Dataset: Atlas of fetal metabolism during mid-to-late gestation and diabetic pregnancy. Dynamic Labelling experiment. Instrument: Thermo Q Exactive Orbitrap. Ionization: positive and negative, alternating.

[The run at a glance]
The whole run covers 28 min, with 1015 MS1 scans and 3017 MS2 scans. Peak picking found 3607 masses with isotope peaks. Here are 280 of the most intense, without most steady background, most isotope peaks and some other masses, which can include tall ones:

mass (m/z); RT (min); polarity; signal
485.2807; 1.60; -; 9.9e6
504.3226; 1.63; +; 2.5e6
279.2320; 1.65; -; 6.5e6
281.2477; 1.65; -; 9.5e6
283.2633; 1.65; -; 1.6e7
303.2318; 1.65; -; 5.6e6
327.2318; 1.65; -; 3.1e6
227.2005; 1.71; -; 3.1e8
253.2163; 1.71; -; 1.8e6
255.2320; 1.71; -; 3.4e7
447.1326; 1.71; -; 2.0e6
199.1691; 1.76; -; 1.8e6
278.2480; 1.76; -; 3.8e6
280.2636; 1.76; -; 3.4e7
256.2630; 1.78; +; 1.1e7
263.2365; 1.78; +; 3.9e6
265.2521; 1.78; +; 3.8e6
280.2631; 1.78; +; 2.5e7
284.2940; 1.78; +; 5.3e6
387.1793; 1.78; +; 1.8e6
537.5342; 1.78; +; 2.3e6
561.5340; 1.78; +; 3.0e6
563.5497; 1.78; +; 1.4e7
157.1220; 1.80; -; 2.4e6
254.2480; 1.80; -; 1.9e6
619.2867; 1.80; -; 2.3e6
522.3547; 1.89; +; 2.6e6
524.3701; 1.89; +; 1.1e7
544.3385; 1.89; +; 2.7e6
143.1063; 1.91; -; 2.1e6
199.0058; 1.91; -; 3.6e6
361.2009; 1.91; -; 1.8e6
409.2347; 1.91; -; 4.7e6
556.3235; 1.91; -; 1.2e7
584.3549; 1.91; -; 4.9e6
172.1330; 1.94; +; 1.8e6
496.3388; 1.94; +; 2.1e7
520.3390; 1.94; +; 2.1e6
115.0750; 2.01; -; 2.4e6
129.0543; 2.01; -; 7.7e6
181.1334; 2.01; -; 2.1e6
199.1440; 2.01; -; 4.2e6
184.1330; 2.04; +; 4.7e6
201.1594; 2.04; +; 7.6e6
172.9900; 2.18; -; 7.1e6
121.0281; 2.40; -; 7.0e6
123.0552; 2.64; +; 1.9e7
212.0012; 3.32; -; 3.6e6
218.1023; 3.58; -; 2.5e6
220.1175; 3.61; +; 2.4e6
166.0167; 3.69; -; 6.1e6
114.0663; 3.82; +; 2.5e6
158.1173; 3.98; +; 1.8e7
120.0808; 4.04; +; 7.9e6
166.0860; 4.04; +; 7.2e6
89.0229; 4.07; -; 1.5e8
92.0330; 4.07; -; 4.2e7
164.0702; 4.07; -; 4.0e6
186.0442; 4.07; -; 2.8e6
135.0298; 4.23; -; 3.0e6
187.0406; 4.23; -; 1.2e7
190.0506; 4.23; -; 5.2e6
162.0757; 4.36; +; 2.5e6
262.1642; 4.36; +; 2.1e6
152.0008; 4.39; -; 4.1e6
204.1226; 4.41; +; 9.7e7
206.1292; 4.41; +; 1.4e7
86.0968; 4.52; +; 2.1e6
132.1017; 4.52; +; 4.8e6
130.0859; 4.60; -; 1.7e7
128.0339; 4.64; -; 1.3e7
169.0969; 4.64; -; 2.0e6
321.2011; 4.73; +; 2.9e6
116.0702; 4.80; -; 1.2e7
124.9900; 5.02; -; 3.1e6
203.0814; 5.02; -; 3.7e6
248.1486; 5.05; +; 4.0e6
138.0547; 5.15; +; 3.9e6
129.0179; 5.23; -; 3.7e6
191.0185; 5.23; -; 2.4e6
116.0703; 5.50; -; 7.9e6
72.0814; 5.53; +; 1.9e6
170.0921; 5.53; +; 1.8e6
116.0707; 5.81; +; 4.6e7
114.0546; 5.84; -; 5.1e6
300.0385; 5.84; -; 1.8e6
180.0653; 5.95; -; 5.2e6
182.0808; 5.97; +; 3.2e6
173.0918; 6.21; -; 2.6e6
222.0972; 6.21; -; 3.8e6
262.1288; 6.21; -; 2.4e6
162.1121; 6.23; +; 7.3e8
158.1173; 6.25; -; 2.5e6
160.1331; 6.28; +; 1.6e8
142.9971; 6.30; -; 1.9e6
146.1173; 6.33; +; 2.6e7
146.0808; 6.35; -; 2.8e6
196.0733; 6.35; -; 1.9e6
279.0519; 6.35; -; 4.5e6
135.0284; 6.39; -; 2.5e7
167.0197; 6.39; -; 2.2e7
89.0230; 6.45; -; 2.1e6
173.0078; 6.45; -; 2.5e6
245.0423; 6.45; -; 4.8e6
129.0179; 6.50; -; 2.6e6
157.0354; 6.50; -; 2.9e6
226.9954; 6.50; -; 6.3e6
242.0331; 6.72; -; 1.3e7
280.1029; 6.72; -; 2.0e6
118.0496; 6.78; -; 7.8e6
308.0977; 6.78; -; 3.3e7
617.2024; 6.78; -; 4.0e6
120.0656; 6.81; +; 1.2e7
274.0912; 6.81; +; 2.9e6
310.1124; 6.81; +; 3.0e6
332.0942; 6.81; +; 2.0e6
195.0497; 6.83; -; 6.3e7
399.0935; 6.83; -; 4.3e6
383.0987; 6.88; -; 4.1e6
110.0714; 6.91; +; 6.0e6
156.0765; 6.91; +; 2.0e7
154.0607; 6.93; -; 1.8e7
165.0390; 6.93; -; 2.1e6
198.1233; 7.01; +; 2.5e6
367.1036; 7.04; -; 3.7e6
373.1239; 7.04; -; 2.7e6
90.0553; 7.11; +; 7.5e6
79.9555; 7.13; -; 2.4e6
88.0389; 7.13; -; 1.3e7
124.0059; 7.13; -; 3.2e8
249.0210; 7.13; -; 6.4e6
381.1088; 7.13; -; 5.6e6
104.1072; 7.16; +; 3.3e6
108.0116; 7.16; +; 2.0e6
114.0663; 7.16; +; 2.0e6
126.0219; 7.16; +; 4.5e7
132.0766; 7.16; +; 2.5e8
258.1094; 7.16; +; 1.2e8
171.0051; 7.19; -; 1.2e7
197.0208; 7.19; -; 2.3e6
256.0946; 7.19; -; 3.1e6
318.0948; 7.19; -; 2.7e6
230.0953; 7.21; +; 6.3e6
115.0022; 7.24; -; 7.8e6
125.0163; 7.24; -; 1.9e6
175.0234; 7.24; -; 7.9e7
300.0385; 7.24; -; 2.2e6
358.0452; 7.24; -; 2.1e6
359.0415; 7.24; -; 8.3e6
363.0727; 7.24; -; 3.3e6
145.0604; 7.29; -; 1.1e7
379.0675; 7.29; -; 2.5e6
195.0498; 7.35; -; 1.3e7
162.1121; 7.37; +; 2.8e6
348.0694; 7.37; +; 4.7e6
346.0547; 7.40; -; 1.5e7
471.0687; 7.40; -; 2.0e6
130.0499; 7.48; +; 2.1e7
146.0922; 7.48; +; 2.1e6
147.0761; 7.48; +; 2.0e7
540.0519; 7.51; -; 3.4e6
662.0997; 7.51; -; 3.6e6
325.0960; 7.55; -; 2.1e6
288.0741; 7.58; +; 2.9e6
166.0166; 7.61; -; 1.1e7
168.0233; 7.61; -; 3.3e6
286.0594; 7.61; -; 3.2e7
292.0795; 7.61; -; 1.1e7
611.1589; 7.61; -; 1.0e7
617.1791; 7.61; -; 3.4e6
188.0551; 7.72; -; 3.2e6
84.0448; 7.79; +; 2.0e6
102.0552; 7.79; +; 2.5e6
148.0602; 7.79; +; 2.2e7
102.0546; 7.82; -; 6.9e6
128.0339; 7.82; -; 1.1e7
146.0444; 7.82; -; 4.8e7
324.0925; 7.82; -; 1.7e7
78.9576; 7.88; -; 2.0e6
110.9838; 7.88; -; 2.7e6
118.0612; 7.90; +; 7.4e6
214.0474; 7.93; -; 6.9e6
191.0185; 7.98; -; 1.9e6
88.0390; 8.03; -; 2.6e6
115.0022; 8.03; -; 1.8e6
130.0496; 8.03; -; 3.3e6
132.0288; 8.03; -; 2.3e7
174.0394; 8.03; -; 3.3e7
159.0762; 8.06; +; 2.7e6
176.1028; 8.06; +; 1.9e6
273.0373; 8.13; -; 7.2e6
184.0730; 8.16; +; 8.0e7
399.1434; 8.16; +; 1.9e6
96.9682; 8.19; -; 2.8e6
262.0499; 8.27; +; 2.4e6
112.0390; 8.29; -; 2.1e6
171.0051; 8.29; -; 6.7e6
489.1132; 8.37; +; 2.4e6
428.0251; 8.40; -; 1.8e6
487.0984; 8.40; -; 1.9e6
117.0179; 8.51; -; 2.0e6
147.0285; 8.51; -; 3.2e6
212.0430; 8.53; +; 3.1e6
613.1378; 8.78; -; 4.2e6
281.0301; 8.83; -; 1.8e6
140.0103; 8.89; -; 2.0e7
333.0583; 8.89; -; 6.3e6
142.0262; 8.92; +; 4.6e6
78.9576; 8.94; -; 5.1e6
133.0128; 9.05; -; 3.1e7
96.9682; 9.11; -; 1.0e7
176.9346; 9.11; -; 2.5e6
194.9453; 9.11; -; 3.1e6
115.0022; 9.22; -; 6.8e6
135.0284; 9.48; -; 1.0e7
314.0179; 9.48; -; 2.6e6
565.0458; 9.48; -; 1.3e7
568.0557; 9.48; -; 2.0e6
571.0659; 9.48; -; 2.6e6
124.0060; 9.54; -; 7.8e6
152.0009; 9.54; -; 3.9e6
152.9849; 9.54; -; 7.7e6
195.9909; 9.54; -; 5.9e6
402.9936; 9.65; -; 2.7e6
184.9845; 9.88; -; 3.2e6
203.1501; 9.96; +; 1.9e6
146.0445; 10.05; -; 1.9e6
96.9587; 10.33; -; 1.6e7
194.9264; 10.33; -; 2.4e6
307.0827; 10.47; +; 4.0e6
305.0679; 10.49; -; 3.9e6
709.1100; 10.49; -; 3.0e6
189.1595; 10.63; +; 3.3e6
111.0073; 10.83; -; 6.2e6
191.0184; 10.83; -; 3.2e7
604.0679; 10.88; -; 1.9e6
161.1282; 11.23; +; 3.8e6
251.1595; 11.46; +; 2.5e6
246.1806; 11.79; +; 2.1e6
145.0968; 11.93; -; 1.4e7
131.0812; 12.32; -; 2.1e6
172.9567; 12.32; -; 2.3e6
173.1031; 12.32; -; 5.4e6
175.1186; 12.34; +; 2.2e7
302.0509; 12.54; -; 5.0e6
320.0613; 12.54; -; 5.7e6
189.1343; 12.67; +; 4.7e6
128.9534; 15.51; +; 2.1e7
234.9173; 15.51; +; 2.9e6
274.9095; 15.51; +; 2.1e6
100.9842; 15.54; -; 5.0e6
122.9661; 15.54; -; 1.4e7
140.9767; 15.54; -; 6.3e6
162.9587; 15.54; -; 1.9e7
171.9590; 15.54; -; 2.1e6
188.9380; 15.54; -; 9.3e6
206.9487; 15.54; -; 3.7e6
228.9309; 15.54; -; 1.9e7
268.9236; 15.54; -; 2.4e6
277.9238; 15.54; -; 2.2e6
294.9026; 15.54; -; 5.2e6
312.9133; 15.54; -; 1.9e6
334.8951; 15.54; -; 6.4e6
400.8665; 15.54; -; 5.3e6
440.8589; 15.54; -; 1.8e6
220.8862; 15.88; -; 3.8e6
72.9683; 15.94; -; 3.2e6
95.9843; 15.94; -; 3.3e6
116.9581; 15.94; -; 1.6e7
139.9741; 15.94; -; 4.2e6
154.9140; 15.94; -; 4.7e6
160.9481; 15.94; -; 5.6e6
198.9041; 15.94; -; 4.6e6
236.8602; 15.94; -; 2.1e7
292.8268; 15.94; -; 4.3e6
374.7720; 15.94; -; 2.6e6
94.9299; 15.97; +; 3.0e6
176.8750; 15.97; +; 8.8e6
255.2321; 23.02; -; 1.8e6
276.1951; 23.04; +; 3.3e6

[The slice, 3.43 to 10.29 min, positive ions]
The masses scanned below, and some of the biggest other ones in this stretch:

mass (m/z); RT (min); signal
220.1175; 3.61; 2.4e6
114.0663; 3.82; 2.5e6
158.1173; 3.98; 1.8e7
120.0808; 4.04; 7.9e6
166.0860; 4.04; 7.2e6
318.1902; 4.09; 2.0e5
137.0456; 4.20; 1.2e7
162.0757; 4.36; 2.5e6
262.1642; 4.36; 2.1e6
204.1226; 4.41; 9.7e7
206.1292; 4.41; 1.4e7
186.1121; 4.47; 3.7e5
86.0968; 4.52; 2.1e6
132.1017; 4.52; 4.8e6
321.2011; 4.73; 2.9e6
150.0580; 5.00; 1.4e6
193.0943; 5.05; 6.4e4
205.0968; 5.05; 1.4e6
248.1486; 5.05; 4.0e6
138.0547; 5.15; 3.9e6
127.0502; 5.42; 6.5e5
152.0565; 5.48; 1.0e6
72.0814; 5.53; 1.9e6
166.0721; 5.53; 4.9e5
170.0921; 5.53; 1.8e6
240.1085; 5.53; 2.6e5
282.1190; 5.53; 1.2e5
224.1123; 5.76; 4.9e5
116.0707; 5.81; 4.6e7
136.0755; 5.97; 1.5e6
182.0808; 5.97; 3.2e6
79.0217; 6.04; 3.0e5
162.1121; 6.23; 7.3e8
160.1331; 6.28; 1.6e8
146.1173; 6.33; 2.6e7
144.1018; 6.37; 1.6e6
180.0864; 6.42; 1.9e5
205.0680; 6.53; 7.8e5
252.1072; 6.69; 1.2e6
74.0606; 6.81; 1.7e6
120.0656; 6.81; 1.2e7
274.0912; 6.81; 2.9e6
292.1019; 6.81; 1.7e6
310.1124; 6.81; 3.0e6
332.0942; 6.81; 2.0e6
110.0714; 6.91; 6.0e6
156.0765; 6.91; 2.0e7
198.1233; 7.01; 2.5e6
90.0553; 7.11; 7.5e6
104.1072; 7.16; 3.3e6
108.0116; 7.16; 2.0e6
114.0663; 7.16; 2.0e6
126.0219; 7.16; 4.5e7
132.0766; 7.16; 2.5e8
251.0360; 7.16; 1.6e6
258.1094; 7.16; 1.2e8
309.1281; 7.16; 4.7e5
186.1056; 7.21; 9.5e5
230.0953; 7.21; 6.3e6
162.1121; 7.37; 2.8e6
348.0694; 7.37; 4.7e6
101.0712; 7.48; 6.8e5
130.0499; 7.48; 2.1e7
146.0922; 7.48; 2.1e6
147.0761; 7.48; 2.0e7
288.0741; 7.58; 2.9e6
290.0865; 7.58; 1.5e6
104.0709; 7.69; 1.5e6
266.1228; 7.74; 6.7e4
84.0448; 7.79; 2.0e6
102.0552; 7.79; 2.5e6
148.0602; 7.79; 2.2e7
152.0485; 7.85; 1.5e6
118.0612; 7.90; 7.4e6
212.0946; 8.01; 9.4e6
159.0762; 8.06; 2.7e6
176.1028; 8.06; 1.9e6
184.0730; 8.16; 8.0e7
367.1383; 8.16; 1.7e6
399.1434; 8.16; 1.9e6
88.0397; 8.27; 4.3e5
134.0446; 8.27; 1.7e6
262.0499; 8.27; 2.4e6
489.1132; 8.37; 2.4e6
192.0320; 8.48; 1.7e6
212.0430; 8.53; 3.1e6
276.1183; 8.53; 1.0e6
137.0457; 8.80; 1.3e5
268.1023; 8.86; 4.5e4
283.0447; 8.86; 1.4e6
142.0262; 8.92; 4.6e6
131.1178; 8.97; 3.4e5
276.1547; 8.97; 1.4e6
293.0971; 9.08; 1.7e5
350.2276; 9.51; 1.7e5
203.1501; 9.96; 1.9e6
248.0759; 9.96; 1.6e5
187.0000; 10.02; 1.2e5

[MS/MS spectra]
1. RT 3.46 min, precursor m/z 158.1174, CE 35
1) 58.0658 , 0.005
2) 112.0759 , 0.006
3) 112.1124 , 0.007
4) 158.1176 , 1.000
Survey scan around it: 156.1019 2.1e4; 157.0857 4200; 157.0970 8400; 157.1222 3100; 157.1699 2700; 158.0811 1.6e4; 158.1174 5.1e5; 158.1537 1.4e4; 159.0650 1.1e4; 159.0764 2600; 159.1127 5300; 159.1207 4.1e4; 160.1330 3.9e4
Ion formula C8H16NO2+; adduct and structure open. (p = 0.99).
Fragment ions:
  58.0658: C3H8N+ (loss of C5H8O2)
  112.0759: C6H10NO+ (loss of C2H6O)
  112.1124: C7H14N+ (loss of CH2O2)
  158.1176: C8H16NO2+ precursor

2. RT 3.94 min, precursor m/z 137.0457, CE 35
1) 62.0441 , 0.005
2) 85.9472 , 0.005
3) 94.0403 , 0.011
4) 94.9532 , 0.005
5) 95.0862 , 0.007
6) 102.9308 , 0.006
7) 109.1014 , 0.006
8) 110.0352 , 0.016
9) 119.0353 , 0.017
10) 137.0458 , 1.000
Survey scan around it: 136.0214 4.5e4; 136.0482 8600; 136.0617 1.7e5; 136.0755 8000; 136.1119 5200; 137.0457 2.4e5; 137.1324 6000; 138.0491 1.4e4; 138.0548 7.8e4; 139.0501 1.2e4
C5H5N4O+; most likely C5H4N4O as [M+H]+. No structure assigned. (p = 0.95).
Fragment ions:
  94.0403: C4H4N3+ (loss of HNCO)
  110.0352: C4H4N3O+ (loss of HCN)
  119.0353: C5H3N4+ (loss of H2O)
  137.0458: C5H5N4O+ precursor
Candidates for C5H4N4O [M+H]+, with the chance of each:
  Hypoxanthine, Oc1ncnc2nc[nH]c12 (0.48)
  Allopurinol, Oc1ncnc2n[nH]cc12 (0.11)
  2-Hydroxypurine, O=c1ncc2[nH]cnc2[nH]1 (0.07)
  not listed (0.34)

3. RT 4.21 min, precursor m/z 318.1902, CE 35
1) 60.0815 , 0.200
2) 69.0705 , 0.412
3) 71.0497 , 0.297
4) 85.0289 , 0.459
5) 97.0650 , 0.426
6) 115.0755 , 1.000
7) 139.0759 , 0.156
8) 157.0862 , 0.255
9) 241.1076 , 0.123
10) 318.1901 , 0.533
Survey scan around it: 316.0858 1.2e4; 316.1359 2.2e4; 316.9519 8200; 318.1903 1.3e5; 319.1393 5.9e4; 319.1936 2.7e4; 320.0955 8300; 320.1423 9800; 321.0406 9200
acylcarnitine; CAR 8:1;O2; C15H27NO6; [M+H]+.
Fragment ions:
  60.0815: C3H10N+
  69.0705: C5H9+
  71.0497: C4H7O+
  85.0289: C4H5O2+
  97.0650: C6H9O+
  115.0755: C6H11O2+
  139.0759: C8H11O2+ (loss of C7H17NO4)
  157.0862: C8H13O3+ (loss of C7H15NO3)
  241.1076: C12H17O5+
  318.1901: C15H28NO6+ precursor

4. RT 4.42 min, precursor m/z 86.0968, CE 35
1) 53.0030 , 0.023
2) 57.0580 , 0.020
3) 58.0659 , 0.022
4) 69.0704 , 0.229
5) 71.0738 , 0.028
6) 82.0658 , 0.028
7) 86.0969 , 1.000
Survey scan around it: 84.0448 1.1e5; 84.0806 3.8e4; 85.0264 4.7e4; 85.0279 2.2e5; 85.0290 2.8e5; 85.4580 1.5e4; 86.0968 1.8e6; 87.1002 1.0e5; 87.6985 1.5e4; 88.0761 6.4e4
Ion formula C5H12N+; adduct and structure open. (p = 1.00).
Fragment ions:
  58.0659: C3H8N+ (loss of C2H4)
  69.0704: C5H9+ (loss of NH3)
  86.0969: C5H12N+ precursor

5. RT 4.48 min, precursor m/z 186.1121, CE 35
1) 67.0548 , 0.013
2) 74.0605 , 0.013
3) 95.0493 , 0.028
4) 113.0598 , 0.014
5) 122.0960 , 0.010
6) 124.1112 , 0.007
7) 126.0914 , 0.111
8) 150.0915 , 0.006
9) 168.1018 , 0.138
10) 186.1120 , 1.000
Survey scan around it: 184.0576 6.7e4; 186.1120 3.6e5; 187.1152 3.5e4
C9H16NO3+; most likely C9H15NO3 as [M+H]+. No structure assigned. (p = 0.87).
Fragment ions:
  67.0548: C5H7+ (loss of C4H9NO3)
  74.0605: C3H8NO+ (loss of C6H8O2)
  95.0493: C6H7O+ (loss of C3H9NO2)
  113.0598: C6H9O2+ (loss of C3H7NO)
  122.0960: C8H12N+ (loss of CH2O2 + H2O)
  124.1112: C8H14N+ (loss of CH2O3)
  126.0914: C7H12NO+ (loss of C2H4O2)
  150.0915: C9H12NO+ (loss of 2 H2O)
  168.1018: C9H14NO2+ (loss of H2O)
  186.1120: C9H16NO3+ precursor
Candidates for C9H15NO3 [M+H]+, with the chance of each:
  Ecgonine, CN1C2CCC1C(C(=O)O)C(O)C2 (0.38)
  2-[(1R,5S)-3-oxa-9-azabicyclo[3.3.1]nonan-7-yl]acetic acid, O=C(O)CC1CC2COCC(C1)N2 (0.06)
  not listed (0.56)

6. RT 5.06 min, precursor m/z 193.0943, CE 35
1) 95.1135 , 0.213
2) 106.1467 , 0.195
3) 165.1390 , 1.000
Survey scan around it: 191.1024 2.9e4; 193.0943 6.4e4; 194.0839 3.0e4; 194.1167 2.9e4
Ion formula C8H14N2NaO2+; adduct and structure open. Another ion of the same compound would help confirm this. Some main peaks are unassigned, so the spectrum may be mixed.

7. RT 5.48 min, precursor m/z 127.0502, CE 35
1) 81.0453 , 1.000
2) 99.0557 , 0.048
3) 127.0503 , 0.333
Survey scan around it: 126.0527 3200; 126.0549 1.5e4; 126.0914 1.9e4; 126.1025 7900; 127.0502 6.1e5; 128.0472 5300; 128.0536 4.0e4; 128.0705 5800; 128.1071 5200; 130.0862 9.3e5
Ion formula C5H7N2O2+; adduct and structure open. (p = 0.99).
Fragment ions:
  81.0453: C4H5N2+ (loss of CH2O2)
  99.0557: C4H7N2O+ (loss of CO)
  127.0503: C5H7N2O2+ precursor
Candidates for C5H6N2O2 [M+H]+, with the chance of each:
  1-Imidazoleacetic acid, O=C(O)Cn1ccnc1 (0.11)
  4-imidazoleacetic acid, O=C(O)Cc1cnc[nH]1 (0.11)
  not listed (0.78)

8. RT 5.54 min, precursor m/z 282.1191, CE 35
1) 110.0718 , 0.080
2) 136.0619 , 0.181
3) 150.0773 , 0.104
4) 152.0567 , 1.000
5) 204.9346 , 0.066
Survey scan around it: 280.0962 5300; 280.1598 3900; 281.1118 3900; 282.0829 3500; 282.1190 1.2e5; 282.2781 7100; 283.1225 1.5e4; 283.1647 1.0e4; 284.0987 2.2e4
C11H16N5O4+; most likely C11H15N5O4 as [M+H]+. No structure assigned. (p = 0.96).
Fragment ions:
  110.0718: C5H8N3+ (loss of C6H8N2O4)
  136.0619: C5H6N5+ (loss of C6H10O4)
  150.0773: C6H8N5+ (loss of C5H8O4)
  152.0567: C5H6N5O+ (loss of C6H10O3)

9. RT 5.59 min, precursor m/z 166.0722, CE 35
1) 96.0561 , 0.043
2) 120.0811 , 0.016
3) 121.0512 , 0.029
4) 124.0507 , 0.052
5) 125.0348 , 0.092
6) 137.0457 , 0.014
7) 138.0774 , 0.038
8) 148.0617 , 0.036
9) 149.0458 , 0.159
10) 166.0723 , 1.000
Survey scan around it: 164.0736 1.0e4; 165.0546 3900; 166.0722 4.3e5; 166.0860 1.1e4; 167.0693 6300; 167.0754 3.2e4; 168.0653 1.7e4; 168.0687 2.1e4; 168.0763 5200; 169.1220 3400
Ion formula C6H8N5O+; adduct and structure open. May be an in-source fragment. (p = 1.00).
Fragment ions:
  96.0561: C4H6N3+ (loss of C2H2N2O)
  121.0512: C5H5N4+ (loss of CH3NO)
  124.0507: C5H6N3O+ (loss of CH2N2)
  137.0457: C5H5N4O+ (loss of CH3N)
  138.0774: C5H8N5+ (loss of CO)
  148.0617: C6H6N5+ (loss of H2O)
  149.0458: C6H5N4O+ (loss of NH3)
  166.0723: C6H8N5O+ precursor

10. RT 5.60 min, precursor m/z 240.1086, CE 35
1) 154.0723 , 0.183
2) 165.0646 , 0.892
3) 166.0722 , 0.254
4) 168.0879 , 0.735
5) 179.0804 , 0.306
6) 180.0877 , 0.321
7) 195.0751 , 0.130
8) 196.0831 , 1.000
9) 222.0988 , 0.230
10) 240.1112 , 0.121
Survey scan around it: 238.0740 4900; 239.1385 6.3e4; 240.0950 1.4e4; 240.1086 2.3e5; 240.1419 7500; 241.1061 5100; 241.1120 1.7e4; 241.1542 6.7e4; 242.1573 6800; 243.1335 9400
C9H13N5O3, seen as [M+H]+. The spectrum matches Dihydrobiopterin, CC(O)C(O)C1=Nc2c(O)nc(=N)[nH]c2NC1 (MSI level 2).
Fragment ions:
  154.0723: C5H8N5O+ (loss of C4H6O2)
  165.0646: C6H7N5O+•
  166.0722: C6H8N5O+ (loss of C3H6O2)
  168.0879: C6H10N5O+ (loss of C3H4O2)
  180.0877: C7H10N5O+ (loss of C2H4O2)
  195.0751: C7H9N5O2+•
  196.0831: C7H10N5O2+ (loss of C2H4O)
  222.0988: C9H12N5O2+ (loss of H2O)
  240.1112: C9H14N5O3+ precursor

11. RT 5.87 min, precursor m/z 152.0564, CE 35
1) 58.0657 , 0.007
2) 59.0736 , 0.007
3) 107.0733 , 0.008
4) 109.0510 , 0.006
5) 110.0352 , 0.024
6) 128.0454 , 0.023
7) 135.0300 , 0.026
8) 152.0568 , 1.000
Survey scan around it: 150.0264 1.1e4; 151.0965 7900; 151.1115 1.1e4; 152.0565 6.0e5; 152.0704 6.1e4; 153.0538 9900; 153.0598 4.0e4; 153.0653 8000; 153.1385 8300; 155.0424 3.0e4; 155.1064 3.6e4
Ion formula C5H6N5O+; adduct and structure open. (p = 1.00). Class: Imidazopyrimidines. May be an in-source fragment.
Fragment ions:
  109.0510: C4H5N4+ (loss of HNCO)
  110.0352: C4H4N3O+ (loss of CH2N2)
  135.0300: C5H3N4O+ (loss of NH3)
  152.0568: C5H6N5O+ precursor

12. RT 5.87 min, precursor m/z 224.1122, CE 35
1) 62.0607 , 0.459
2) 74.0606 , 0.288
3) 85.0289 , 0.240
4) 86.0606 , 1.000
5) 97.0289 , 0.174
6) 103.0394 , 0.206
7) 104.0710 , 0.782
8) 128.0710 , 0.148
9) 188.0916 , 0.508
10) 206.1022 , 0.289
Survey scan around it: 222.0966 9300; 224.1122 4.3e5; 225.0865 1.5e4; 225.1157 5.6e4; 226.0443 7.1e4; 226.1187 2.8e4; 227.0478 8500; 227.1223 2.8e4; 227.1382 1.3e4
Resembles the [M+H]+ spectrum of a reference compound (CC(NC(C=O)C(O)C(O)C(O)CO)C(O)O, m/z 254.1234); the precursor differs by -CH2O. Likely C8H17NO6, observed as [M+H]+. The link is tentative.
Fragment ions:
  62.0607: C2H8NO+ (loss of C6H10O5)
  74.0606: C3H8NO+ (loss of C5H10O5)
  85.0289: C4H5O2+
  86.0606: C4H8NO+ (loss of C4H10O5)
  97.0289: C5H5O2+
  103.0394: C4H7O3+ (loss of C4H11NO3)
  104.0710: C4H10NO2+ (loss of C4H8O4)
  128.0710: C6H10NO2+
  188.0916: C8H14NO4+ (loss of 2 H2O)
  206.1022: C8H16NO5+ (loss of H2O)

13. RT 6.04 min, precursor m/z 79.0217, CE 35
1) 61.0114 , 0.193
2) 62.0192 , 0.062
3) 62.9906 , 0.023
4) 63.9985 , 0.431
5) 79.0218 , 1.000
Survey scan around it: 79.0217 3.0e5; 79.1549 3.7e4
[M+H]+ of C2H6OS; probably Dimethyl sulfoxide, C[S+](C)[O-] or a near isomer. (p = 0.87).
Fragment ions:
  61.0114: C2H5S+ (loss of H2O)
  62.9906: CH3OS+ (loss of CH4)
  79.0218: C2H7OS+ precursor
Candidates for C2H6OS [M+H]+, with the chance of each:
  Dimethyl sulfoxide, C[S+](C)[O-] (0.45)
  not listed (0.55)

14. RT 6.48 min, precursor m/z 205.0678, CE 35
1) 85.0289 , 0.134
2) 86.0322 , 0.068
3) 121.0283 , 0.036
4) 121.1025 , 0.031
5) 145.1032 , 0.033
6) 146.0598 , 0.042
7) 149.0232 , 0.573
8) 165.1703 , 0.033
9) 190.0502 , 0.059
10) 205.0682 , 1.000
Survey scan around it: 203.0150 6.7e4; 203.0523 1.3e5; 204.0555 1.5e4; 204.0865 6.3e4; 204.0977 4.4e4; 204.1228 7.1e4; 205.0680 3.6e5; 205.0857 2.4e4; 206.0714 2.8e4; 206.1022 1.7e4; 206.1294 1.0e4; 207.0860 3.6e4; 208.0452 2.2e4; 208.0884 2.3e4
Best ion formula, uncertain: C6H14NaO6+. This spectrum alone may not be enough to confirm it.

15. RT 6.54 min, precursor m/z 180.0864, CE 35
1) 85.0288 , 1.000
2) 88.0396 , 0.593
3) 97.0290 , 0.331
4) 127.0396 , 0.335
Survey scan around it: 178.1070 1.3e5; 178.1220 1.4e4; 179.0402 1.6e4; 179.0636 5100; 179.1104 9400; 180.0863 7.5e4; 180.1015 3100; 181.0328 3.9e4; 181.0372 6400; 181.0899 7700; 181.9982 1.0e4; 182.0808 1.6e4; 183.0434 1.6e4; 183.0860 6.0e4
Ion formula C6H14NO5+; adduct and structure open. (p = 0.98).
Fragment ions:
  85.0288: C4H5O2+
  88.0396: C3H6NO2+ (loss of C3H8O3)
  97.0290: C5H5O2+
  127.0396: C6H7O3+ (loss of 2 H2O + NH3)
Candidates for C6H13NO5 [M+H]+, with the chance of each:
  2-amino-6-(hydroxymethyl)oxane-3,4,5-triol, NC1OC(CO)C(O)C(O)C1O (0.33)
  3,4,5,6-tetrahydroxyhexanamide, NC(=O)CC(O)C(O)C(O)CO (0.04)
  not listed (0.63)

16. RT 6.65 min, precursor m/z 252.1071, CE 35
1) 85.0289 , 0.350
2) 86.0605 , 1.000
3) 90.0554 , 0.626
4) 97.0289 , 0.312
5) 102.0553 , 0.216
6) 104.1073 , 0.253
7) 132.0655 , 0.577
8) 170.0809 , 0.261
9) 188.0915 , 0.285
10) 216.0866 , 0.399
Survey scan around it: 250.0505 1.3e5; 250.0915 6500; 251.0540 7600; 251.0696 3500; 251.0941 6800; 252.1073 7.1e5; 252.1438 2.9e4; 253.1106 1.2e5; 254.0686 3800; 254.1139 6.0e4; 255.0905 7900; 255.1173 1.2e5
C9H18NO7+; most likely C9H17NO7 as [M+H]+. No structure assigned. (p = 0.99).
Fragment ions:
  85.0289: C4H5O2+ (loss of C5H13NO5)
  86.0605: C4H8NO+ (loss of C5H10O6)
  90.0554: C3H8NO2+ (loss of C6H10O5)
  97.0289: C5H5O2+
  102.0553: C4H8NO2+ (loss of C5H10O5)
  104.1073: C5H14NO+ (loss of C4H4O6)
  132.0655: C5H10NO3+ (loss of C4H8O4)
  170.0809: C8H12NO3+
  188.0915: C8H14NO4+ (loss of CH2O2 + H2O)
  216.0866: C9H14NO5+ (loss of 2 H2O)
Candidates for C9H17NO7 [M+H]+, with the chance of each:
  CC(NC(C=O)C(O)C(O)C(O)CO)C(=O)O (0.10)
  N-(1-deoxy-fructopyranos-1-yl)-alanine betaine, CC(NCC1(O)OCC(O)C(O)C1O)C(=O)O (0.06)
  N-(1-Deoxy-1-fructosyl)alanine, CC(NCC1(O)OC(CO)C(O)C1O)C(=O)O (0.05)
  not listed (0.79)

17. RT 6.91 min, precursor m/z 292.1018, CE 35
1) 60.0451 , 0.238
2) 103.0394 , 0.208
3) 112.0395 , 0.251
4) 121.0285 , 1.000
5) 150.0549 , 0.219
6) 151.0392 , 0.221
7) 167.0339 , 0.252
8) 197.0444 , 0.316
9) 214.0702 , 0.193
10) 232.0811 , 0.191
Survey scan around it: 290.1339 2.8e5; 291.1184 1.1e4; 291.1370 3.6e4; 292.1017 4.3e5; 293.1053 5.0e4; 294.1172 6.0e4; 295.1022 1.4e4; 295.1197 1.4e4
[M+H-H2O]+, C11H19NO9, CC(=O)NC1C(O)CC(O)(C(=O)O)OC1C(O)C(O)CO, N-acetylneuraminate [level 2].
Fragment ions:
  60.0451: C2H6NO+
  103.0394: C4H7O3+ (loss of C7H11NO5)
  112.0395: C5H6NO2+ (loss of C6H12O6)
  121.0285: C7H5O2+
  150.0549: C8H8NO2+
  151.0392: C8H7O3+
  167.0339: C8H7O4+
  197.0444: C9H9O5+
  214.0702: C9H12NO5+ (loss of C2H6O3)
  232.0811: C9H14NO6+ (loss of C2H4O2)

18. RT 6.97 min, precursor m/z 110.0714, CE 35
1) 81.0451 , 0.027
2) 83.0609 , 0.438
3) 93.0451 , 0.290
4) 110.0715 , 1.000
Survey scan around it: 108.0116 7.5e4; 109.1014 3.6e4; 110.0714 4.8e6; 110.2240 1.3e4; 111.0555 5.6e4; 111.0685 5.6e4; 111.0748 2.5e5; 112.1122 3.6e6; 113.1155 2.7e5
Ion formula C5H8N3+; adduct and structure open. May be an in-source fragment. (p = 1.00).
Fragment ions:
  81.0451: C4H5N2+ (loss of CH3N)
  83.0609: C4H7N2+ (loss of HCN)
  93.0451: C5H5N2+ (loss of NH3)
  110.0715: C5H8N3+ precursor

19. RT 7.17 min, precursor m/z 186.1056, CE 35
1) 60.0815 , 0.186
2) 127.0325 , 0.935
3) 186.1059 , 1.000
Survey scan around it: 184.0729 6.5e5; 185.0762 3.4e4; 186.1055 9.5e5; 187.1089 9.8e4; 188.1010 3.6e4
Ion formula C8H16N3S+; adduct and structure open. May be an in-source fragment. (p = 1.00).
Fragment ions:
  60.0815: C3H10N+ (loss of C5H6N2S)
  127.0325: C5H7N2S+ (loss of C3H9N)
  186.1059: C8H16N3S+ precursor

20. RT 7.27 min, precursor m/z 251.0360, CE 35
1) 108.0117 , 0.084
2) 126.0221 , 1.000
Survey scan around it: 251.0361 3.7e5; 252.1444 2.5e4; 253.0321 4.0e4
Ion formula C4H15N2O6S2+; adduct and structure open. (p = 0.96).
Fragment ions:
  108.0117: C2H6NO2S+
  126.0221: C2H8NO3S+ (loss of C2H7NO3S)

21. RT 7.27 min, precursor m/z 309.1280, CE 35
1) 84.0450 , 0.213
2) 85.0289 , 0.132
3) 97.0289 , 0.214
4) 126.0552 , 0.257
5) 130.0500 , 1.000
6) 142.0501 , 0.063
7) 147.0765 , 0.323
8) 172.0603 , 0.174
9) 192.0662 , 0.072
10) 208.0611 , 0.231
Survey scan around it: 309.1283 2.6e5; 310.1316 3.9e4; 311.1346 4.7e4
C11H21N2O8+; most likely C11H20N2O8 as [M+H]+. No structure assigned. (p = 0.97). Class: Carboxylic acids and derivatives.
Fragment ions:
  84.0450: C4H6NO+
  85.0289: C4H5O2+
  97.0289: C5H5O2+
  126.0552: C6H8NO2+ (loss of C5H13NO6)
  130.0500: C5H8NO3+ (loss of C6H13NO5)
  142.0501: C6H8NO3+ (loss of C5H13NO5)
  147.0765: C5H11N2O3+ (loss of C6H10O5)
  172.0603: C7H10NO4+ (loss of C4H11NO4)
  192.0662: C10H10NO3+
  208.0611: C10H10NO4+
Candidates for C11H20N2O8 [M+H]+, with the chance of each:
  NC(=O)CCC(NCC1(O)OCC(O)C(O)C1O)C(=O)O (0.12)
  NC(=O)CCC(NCC(=O)C(O)C(O)C(O)CO)C(=O)O (0.10)
  NC(=O)CCC(NC(C=O)C(O)C(O)C(O)CO)C(=O)O (in silico) (0.09)
  NC(=O)CCC(NC1OC(CO)C(O)C(O)C1O)C(=O)O (0.05)
  not listed (0.64)

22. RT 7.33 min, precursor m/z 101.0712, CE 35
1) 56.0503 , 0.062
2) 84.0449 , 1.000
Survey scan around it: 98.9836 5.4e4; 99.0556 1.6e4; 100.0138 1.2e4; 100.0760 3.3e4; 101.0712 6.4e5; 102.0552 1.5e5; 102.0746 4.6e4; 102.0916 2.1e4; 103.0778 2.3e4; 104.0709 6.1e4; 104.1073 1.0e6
Ion formula C4H9N2O+; adduct and structure open. (p = 1.00).
Fragment ions:
  56.0503: C3H6N+ (loss of CH3NO)
  84.0449: C4H6NO+ (loss of NH3)

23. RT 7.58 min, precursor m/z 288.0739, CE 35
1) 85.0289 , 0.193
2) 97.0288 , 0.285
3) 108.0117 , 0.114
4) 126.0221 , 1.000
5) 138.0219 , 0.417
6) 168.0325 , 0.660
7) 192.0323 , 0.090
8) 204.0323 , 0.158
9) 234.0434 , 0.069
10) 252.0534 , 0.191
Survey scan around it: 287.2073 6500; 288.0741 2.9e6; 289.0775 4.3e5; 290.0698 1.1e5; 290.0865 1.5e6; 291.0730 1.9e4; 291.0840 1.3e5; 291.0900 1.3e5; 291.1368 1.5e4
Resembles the [M+H]+ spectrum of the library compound (O=S(=O)(O)CCNCC(O)C(O)C(O)CO, m/z 260.0798); the precursor differs by +CO. Likely C8H17NO8S, observed as [M+H]+. The scaffold is a hypothesis.
Fragment ions:
  97.0288: C5H5O2+
  108.0117: C2H6NO2S+ (loss of C6H12O6)
  126.0221: C2H8NO3S+ (loss of C6H10O5)
  138.0219: C3H8NO3S+ (loss of C5H10O5)
  168.0325: C4H10NO4S+ (loss of C4H8O4)
  192.0323: C6H10NO4S+
  204.0323: C7H10NO4S+
  234.0434: C8H12NO5S+ (loss of 3 H2O)
  252.0534: C8H14NO6S+ (loss of 2 H2O)

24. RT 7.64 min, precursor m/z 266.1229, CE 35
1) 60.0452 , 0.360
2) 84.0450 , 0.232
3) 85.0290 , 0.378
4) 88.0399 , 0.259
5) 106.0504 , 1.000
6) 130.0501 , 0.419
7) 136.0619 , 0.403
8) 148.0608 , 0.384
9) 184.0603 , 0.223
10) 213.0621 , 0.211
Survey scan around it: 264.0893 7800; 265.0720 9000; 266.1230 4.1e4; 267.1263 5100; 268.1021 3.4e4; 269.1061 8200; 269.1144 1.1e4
Low-mass fragments fit 130.0501 C5H8NO3+, 106.0504 C3H8NO3+, 88.0399 C3H6NO2+, 85.0290 C4H5O2+, 84.0450 C4H6NO+, 60.0452 C2H6NO+. Commonly read as 84.0450 (glutamate or glutamine fragment), though other structures fit. Formula: undetermined. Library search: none.

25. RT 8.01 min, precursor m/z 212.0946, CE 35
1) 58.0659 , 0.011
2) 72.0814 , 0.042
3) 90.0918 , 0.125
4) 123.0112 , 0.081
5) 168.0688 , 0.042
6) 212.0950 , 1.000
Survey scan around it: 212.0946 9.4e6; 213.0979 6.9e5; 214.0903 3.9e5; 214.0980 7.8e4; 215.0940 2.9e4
Ion formula C7H18NO4S+; adduct and structure open. (p = 1.00). Class: Organic sulfonic acids and derivatives.
Fragment ions:
  58.0659: C3H8N+ (loss of C4H10O4S)
  72.0814: C4H10N+ (loss of C3H8O4S)
  90.0918: C4H12NO+ (loss of C3H6O3S)
  123.0112: C3H7O3S+ (loss of C4H11NO)
  168.0688: C5H14NO3S+ (loss of C2H4O)
  212.0950: C7H18NO4S+ precursor

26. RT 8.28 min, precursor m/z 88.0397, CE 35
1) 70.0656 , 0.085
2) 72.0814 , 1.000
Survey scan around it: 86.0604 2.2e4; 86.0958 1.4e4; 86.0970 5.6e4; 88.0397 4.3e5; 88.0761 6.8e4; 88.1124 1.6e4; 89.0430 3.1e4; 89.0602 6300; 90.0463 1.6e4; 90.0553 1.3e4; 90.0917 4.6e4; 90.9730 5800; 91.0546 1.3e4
Best ion formula, uncertain: C3H6NO2+. Some main peaks are unassigned, so the spectrum may be mixed.

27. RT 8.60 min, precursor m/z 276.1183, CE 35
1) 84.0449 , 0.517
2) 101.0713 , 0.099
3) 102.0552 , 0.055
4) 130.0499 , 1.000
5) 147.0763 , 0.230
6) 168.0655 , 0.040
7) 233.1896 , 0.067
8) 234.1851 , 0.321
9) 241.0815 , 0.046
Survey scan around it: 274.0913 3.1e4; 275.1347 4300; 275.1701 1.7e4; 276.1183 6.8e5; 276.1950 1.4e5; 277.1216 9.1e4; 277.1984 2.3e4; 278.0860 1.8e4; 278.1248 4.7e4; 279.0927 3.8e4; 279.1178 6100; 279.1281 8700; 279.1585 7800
Ion formula C10H18N3O6+; adduct and structure open. (p = 1.00). Class: Carboxylic acids and derivatives.
Fragment ions:
  84.0449: C4H6NO+ (loss of C6H12N2O5)
  101.0713: C4H9N2O+ (loss of C6H9NO5)
  102.0552: C4H8NO2+ (loss of C6H10N2O4)
  130.0499: C5H8NO3+ (loss of C5H10N2O3)
  147.0763: C5H11N2O3+ (loss of C5H7NO3)
  168.0655: C8H10NO3+ (loss of C2H8N2O3)
  241.0815: C10H13N2O5+ (loss of H2O + NH3)

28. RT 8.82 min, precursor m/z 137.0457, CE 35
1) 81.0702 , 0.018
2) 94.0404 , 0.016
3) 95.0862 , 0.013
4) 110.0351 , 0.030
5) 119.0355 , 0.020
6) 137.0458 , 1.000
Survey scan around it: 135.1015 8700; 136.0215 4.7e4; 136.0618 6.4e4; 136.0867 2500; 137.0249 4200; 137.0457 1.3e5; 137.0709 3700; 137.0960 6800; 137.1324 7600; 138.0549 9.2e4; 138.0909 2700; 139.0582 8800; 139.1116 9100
C5H5N4O+; most likely C5H4N4O as [M+H]+. No structure assigned. (p = 1.00).
Fragment ions:
  94.0404: C4H4N3+ (loss of HNCO)
  110.0351: C4H4N3O+ (loss of HCN)
  119.0355: C5H3N4+ (loss of H2O)
  137.0458: C5H5N4O+ precursor
Candidates for C5H4N4O [M+H]+, with the chance of each:
  Hypoxanthine, Oc1ncnc2nc[nH]c12 (0.34)
  Allopurinol, Oc1ncnc2n[nH]cc12 (0.07)
  not listed (0.59)

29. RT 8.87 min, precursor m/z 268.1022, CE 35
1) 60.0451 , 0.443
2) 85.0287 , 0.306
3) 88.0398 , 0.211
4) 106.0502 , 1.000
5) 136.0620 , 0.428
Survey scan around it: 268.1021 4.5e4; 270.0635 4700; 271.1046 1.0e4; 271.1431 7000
C9H18NO8+; most likely C9H17NO8 as [M+H]+. No structure assigned. (p = 0.97).
Fragment ions:
  60.0451: C2H6NO+
  85.0287: C4H5O2+ (loss of C5H13NO6)
  88.0398: C3H6NO2+ (loss of C6H12O6)
  106.0502: C3H8NO3+ (loss of C6H10O5)
Candidates for C9H17NO8 [M+H]+, with the chance of each:
  O-(alpha-mannosyl)-serine, NC(COC1OC(CO)C(O)C(O)C1O)C(=O)O (0.15)
  O=C(O)C(CO)NC1OC(CO)C(O)C(O)C1O (0.15)
  not listed (0.70)

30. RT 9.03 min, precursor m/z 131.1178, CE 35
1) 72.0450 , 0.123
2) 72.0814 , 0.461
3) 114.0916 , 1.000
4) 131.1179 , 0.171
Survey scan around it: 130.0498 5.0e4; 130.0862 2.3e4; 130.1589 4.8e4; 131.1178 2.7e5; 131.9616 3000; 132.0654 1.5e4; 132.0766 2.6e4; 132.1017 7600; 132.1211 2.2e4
Best structure, with high confidence: N-acetylputrescine, CC(=O)NCCCCN (C6H14N2O, [M+H]+). (p = 1.00).
Fragment ions:
  72.0450: C3H6NO+ (loss of C3H9N)
  72.0814: C4H10N+ (loss of C2H5NO)
  114.0916: C6H12NO+ (loss of NH3)
  131.1179: C6H15N2O+ precursor
Candidates for C6H14N2O [M+H]+, with the chance of each:
  N-acetylputrescine, CC(=O)NCCCCN (1.00)
  not listed (0.00)

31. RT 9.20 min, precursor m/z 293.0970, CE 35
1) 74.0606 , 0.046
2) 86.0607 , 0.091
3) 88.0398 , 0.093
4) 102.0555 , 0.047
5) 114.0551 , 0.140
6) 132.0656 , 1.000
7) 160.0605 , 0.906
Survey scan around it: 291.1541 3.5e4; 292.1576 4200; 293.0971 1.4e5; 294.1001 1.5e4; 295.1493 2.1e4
Level 2: EDTA | C10H16N2O8 | [M+H]+ | O=C(O)CN(CCN(CC(=O)O)CC(=O)O)CC(=O)O.
Fragment ions:
  74.0606: C3H8NO+
  86.0607: C4H8NO+
  88.0398: C3H6NO2+
  102.0555: C4H8NO2+ (loss of C6H9NO6)
  114.0551: C5H8NO2+ (loss of C5H9NO6)
  132.0656: C5H10NO3+ (loss of C5H7NO5)
  160.0605: C6H10NO4+ (loss of C4H7NO4)

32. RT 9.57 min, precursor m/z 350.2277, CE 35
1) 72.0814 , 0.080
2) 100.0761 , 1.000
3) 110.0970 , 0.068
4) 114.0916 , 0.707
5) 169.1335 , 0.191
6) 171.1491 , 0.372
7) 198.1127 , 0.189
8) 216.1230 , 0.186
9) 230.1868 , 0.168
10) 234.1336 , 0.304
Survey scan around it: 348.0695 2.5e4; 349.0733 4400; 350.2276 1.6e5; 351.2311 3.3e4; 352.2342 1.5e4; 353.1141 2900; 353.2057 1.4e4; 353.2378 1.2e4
C15H32N3O6+; most likely C15H31N3O6 as [M+H]+. No structure assigned. (p = 0.75).
Fragment ions:
  72.0814: C4H10N+
  100.0761: C5H10NO+
  110.0970: C7H12N+
  114.0916: C6H12NO+
  169.1335: C9H17N2O+ (loss of C6H15NO5)
  171.1491: C9H19N2O+ (loss of C6H13NO5)
  216.1230: C10H18NO4+ (loss of C5H14N2O2)
  230.1868: C11H24N3O2+ (loss of C4H8O4)
  234.1336: C10H20NO5+ (loss of C5H12N2O)

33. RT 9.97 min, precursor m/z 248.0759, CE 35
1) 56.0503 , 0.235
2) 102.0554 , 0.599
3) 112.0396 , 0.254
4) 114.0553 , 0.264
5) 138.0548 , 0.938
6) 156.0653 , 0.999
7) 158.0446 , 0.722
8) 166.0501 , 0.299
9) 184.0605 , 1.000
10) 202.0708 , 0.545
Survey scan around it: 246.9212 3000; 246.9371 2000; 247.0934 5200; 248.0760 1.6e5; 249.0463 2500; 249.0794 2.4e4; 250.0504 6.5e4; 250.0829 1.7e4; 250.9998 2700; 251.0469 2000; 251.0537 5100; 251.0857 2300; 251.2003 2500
C9H14NO7+; most likely C9H13NO7 as [M+H]+. No structure assigned. (p = 0.91).
Fragment ions:
  56.0503: C3H6N+ (loss of C6H8O7)
  102.0554: C4H8NO2+ (loss of C5H6O5)
  112.0396: C5H6NO2+ (loss of C4H8O5)
  114.0553: C5H8NO2+ (loss of C4H6O5)
  138.0548: C7H8NO2+ (loss of C2H6O5)
  156.0653: C7H10NO3+ (loss of C2H4O4)
  158.0446: C6H8NO4+ (loss of C3H6O3)
  166.0501: C8H8NO3+
  184.0605: C8H10NO4+ (loss of CH2O2 + H2O)
  202.0708: C8H12NO5+ (loss of CH2O2)
Candidates for C9H13NO7 [M+H]+, with the chance of each:
  CC(O)C(NC(=O)C(=O)CCC(=O)O)C(=O)O (in silico) (0.08)
  C=C(C(=O)O)C(OC(=O)C(N)C(C)O)C(=O)O (0.08)
  CC(O)C(NC(=O)CCC(=O)C(=O)O)C(=O)O (in silico) (0.03)
  not listed (0.81)

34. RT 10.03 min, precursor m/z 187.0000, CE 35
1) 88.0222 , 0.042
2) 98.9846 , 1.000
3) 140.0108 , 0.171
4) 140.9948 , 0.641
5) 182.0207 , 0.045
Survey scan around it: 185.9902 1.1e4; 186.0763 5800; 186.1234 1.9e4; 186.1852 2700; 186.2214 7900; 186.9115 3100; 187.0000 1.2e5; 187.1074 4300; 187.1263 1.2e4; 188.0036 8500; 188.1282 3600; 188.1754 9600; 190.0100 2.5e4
[M+H]+ of C3H7O7P, probably 3-phosphoglyceric acid, O=C(O)C(O)COP(=O)(O)O. (p = 0.72).
Fragment ions:
  98.9846: H4O4P+ (loss of C3H4O3)
  140.9948: C2H6O5P+ (loss of CH2O2)
Candidates for C3H7O7P [M+H]+, with the chance of each:
  3-phosphoglyceric acid, O=C(O)C(O)COP(=O)(O)O (0.72)
  2-phosphoglyceric acid, O=C(O)C(CO)OP(=O)(O)O (0.07)
  not listed (0.21)

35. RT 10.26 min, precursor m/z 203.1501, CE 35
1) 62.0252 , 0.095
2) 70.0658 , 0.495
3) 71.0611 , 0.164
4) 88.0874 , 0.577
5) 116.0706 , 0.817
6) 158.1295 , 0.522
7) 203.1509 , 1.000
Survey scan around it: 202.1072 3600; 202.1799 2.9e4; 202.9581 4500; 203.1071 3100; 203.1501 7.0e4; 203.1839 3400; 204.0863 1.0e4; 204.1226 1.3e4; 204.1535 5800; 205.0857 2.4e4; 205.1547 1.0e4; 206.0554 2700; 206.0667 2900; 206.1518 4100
[M+H]+ of C8H18N4O2; a weak lead is Symmetric dimethylarginine, CN=C(NC)NCCCC(N)C(=O)O or something close to it. (p = 0.69).
Fragment ions:
  70.0658: C4H8N+ (loss of C4H11N3O2)
  71.0611: C3H7N2+ (loss of C5H12N2O2)
  88.0874: C3H10N3+ (loss of C5H9NO2)
  116.0706: C5H10NO2+ (loss of C3H9N3)
  158.1295: C7H16N3O+ (loss of CH3NO)
  203.1509: C8H19N4O2+ precursor
Candidates for C8H18N4O2 [M+H]+, with the chance of each:
  Symmetric dimethylarginine, CN=C(NC)NCCCC(N)C(=O)O (0.26)
  N,N-dimethylarginine, [H]N=C(NCCCC(N)C(=O)O)N(C)C (0.12)
  not listed (0.62)

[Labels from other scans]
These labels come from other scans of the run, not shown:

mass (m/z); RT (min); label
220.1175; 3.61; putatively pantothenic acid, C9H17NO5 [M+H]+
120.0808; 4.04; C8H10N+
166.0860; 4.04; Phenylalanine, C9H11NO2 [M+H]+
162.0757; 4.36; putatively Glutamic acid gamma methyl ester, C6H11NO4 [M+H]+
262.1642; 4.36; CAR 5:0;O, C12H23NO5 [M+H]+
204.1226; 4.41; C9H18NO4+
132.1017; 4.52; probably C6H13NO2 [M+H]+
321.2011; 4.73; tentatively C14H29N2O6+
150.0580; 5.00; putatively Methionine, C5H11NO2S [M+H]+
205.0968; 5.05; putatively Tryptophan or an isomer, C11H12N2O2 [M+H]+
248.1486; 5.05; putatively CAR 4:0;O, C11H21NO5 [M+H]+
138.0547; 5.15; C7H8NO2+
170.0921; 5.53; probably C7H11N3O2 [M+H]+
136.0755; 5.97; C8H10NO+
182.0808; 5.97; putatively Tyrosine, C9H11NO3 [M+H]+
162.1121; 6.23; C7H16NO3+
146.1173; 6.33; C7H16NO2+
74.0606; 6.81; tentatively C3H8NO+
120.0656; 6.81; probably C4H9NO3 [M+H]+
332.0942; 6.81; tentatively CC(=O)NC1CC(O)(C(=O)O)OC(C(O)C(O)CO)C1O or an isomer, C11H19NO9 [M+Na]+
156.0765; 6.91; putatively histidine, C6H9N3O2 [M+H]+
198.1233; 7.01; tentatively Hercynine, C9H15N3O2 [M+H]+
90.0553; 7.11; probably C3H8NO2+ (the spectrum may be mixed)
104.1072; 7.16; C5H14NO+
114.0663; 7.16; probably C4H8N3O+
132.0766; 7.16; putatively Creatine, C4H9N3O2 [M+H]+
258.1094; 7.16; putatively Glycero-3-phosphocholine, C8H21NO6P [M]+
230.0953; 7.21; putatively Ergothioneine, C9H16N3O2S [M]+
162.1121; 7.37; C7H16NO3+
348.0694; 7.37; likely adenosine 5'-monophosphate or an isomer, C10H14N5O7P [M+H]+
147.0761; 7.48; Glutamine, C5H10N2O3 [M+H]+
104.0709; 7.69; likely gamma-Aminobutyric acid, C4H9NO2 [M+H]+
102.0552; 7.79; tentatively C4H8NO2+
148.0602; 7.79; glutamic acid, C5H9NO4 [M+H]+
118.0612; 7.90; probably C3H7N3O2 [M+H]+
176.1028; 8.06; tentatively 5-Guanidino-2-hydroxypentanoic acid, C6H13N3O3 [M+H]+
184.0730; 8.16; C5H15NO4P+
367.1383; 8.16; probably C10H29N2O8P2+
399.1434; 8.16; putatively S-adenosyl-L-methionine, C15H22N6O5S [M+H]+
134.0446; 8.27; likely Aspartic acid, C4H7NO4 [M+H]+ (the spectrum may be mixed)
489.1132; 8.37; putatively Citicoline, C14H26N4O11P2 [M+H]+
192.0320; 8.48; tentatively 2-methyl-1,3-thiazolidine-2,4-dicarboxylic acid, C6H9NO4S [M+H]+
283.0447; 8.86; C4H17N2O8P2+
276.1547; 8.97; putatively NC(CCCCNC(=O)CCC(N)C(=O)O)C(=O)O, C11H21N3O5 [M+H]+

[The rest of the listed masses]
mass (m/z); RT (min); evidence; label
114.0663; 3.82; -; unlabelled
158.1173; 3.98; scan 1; C8H16NO2+
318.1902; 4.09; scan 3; CAR 8:1;O2, C15H27NO6 [M+H]+
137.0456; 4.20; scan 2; probably C5H4N4O [M+H]+
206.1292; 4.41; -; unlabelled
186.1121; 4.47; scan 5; probably C9H15NO3 [M+H]+
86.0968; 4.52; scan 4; C5H12N+
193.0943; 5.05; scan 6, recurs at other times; probably C8H14N2NaO2+ (the spectrum may be mixed) (perhaps background, or a peak's tail)
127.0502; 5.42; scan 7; C5H7N2O2+
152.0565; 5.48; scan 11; C5H6N5O+
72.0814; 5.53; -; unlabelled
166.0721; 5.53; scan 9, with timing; C6H8N5O+, probably an in-source fragment of the molecule that gives 240.1085 (putatively Dihydrobiopterin)
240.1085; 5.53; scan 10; putatively Dihydrobiopterin, C9H13N5O3 [M+H]+
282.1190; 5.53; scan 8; probably C11H15N5O4 [M+H]+
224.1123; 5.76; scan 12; probably C8H17NO6 [M+H]+
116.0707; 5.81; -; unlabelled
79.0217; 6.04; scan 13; likely Dimethyl sulfoxide or an isomer, C2H6OS [M+H]+, usually a lab contaminant
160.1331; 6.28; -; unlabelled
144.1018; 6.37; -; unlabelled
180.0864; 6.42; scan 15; C6H14NO5+
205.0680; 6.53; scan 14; tentatively C6H14NaO6+
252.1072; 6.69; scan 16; probably C9H17NO7 [M+H]+
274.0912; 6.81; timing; probably [M+H-2H2O]+ of the molecule that gives 292.1019 (putatively N-acetylneuraminate)
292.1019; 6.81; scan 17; putatively N-acetylneuraminate, C11H19NO9 [M+H-H2O]+
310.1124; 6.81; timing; probably [M+H]+ of the molecule that gives 292.1019 (putatively N-acetylneuraminate)
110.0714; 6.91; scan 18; C5H8N3+
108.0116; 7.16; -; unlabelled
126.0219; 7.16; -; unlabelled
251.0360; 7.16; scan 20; C4H15N2O6S2+
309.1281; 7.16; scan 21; probably C11H20N2O8 [M+H]+
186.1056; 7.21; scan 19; C8H16N3S+
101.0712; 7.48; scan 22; C4H9N2O+
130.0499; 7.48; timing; probably [M+H-NH3]+ of the molecule that gives 147.0761 (Glutamine)
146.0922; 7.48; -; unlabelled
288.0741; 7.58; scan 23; probably C8H17NO8S [M+H]+
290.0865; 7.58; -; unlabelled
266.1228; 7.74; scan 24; unlabelled
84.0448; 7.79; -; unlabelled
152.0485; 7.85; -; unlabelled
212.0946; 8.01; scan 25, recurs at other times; C7H18NO4S+ (perhaps background, or a peak's tail)
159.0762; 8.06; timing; probably [M+H-NH3]+ of the molecule that gives 176.1028 (tentatively 5-Guanidino-2-hydroxypentanoic acid)
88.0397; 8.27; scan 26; tentatively C3H6NO2+ (the spectrum may be mixed)
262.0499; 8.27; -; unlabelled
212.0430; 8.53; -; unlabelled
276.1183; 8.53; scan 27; C10H18N3O6+
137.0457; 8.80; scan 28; probably C5H4N4O [M+H]+
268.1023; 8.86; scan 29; probably C9H17NO8 [M+H]+
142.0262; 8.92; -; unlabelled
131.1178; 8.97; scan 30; N-acetylputrescine, C6H14N2O [M+H]+
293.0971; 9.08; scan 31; putatively EDTA, C10H16N2O8 [M+H]+, usually a lab contaminant
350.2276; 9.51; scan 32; probably C15H31N3O6 [M+H]+
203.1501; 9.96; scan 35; tentatively Symmetric dimethylarginine or an isomer, C8H18N4O2 [M+H]+
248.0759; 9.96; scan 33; probably C9H13NO7 [M+H]+
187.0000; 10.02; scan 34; likely 3-phosphoglyceric acid, C3H7O7P [M+H]+

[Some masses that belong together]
- At 5.53 min, 2 masses probably come from one molecule, putatively Dihydrobiopterin (C9H13N5O3): 240.1085 [M+H]+ and 166.0721 fragment.
- At 6.81 min, 3 masses probably come from one molecule, putatively N-acetylneuraminate (C11H19NO9): 292.1019 [M+H-H2O]+, 310.1124 [M+H]+ and 274.0912 [M+H-2H2O]+.
- At 7.48 min, 2 masses probably come from one molecule, Glutamine (C5H10N2O3): 147.0761 [M+H]+ and 130.0499 [M+H-NH3]+.
- At 8.06 min, 2 masses probably come from one molecule, tentatively 5-Guanidino-2-hydroxypentanoic acid (C6H13N3O3): 176.1028 [M+H]+ and 159.0762 [M+H-NH3]+.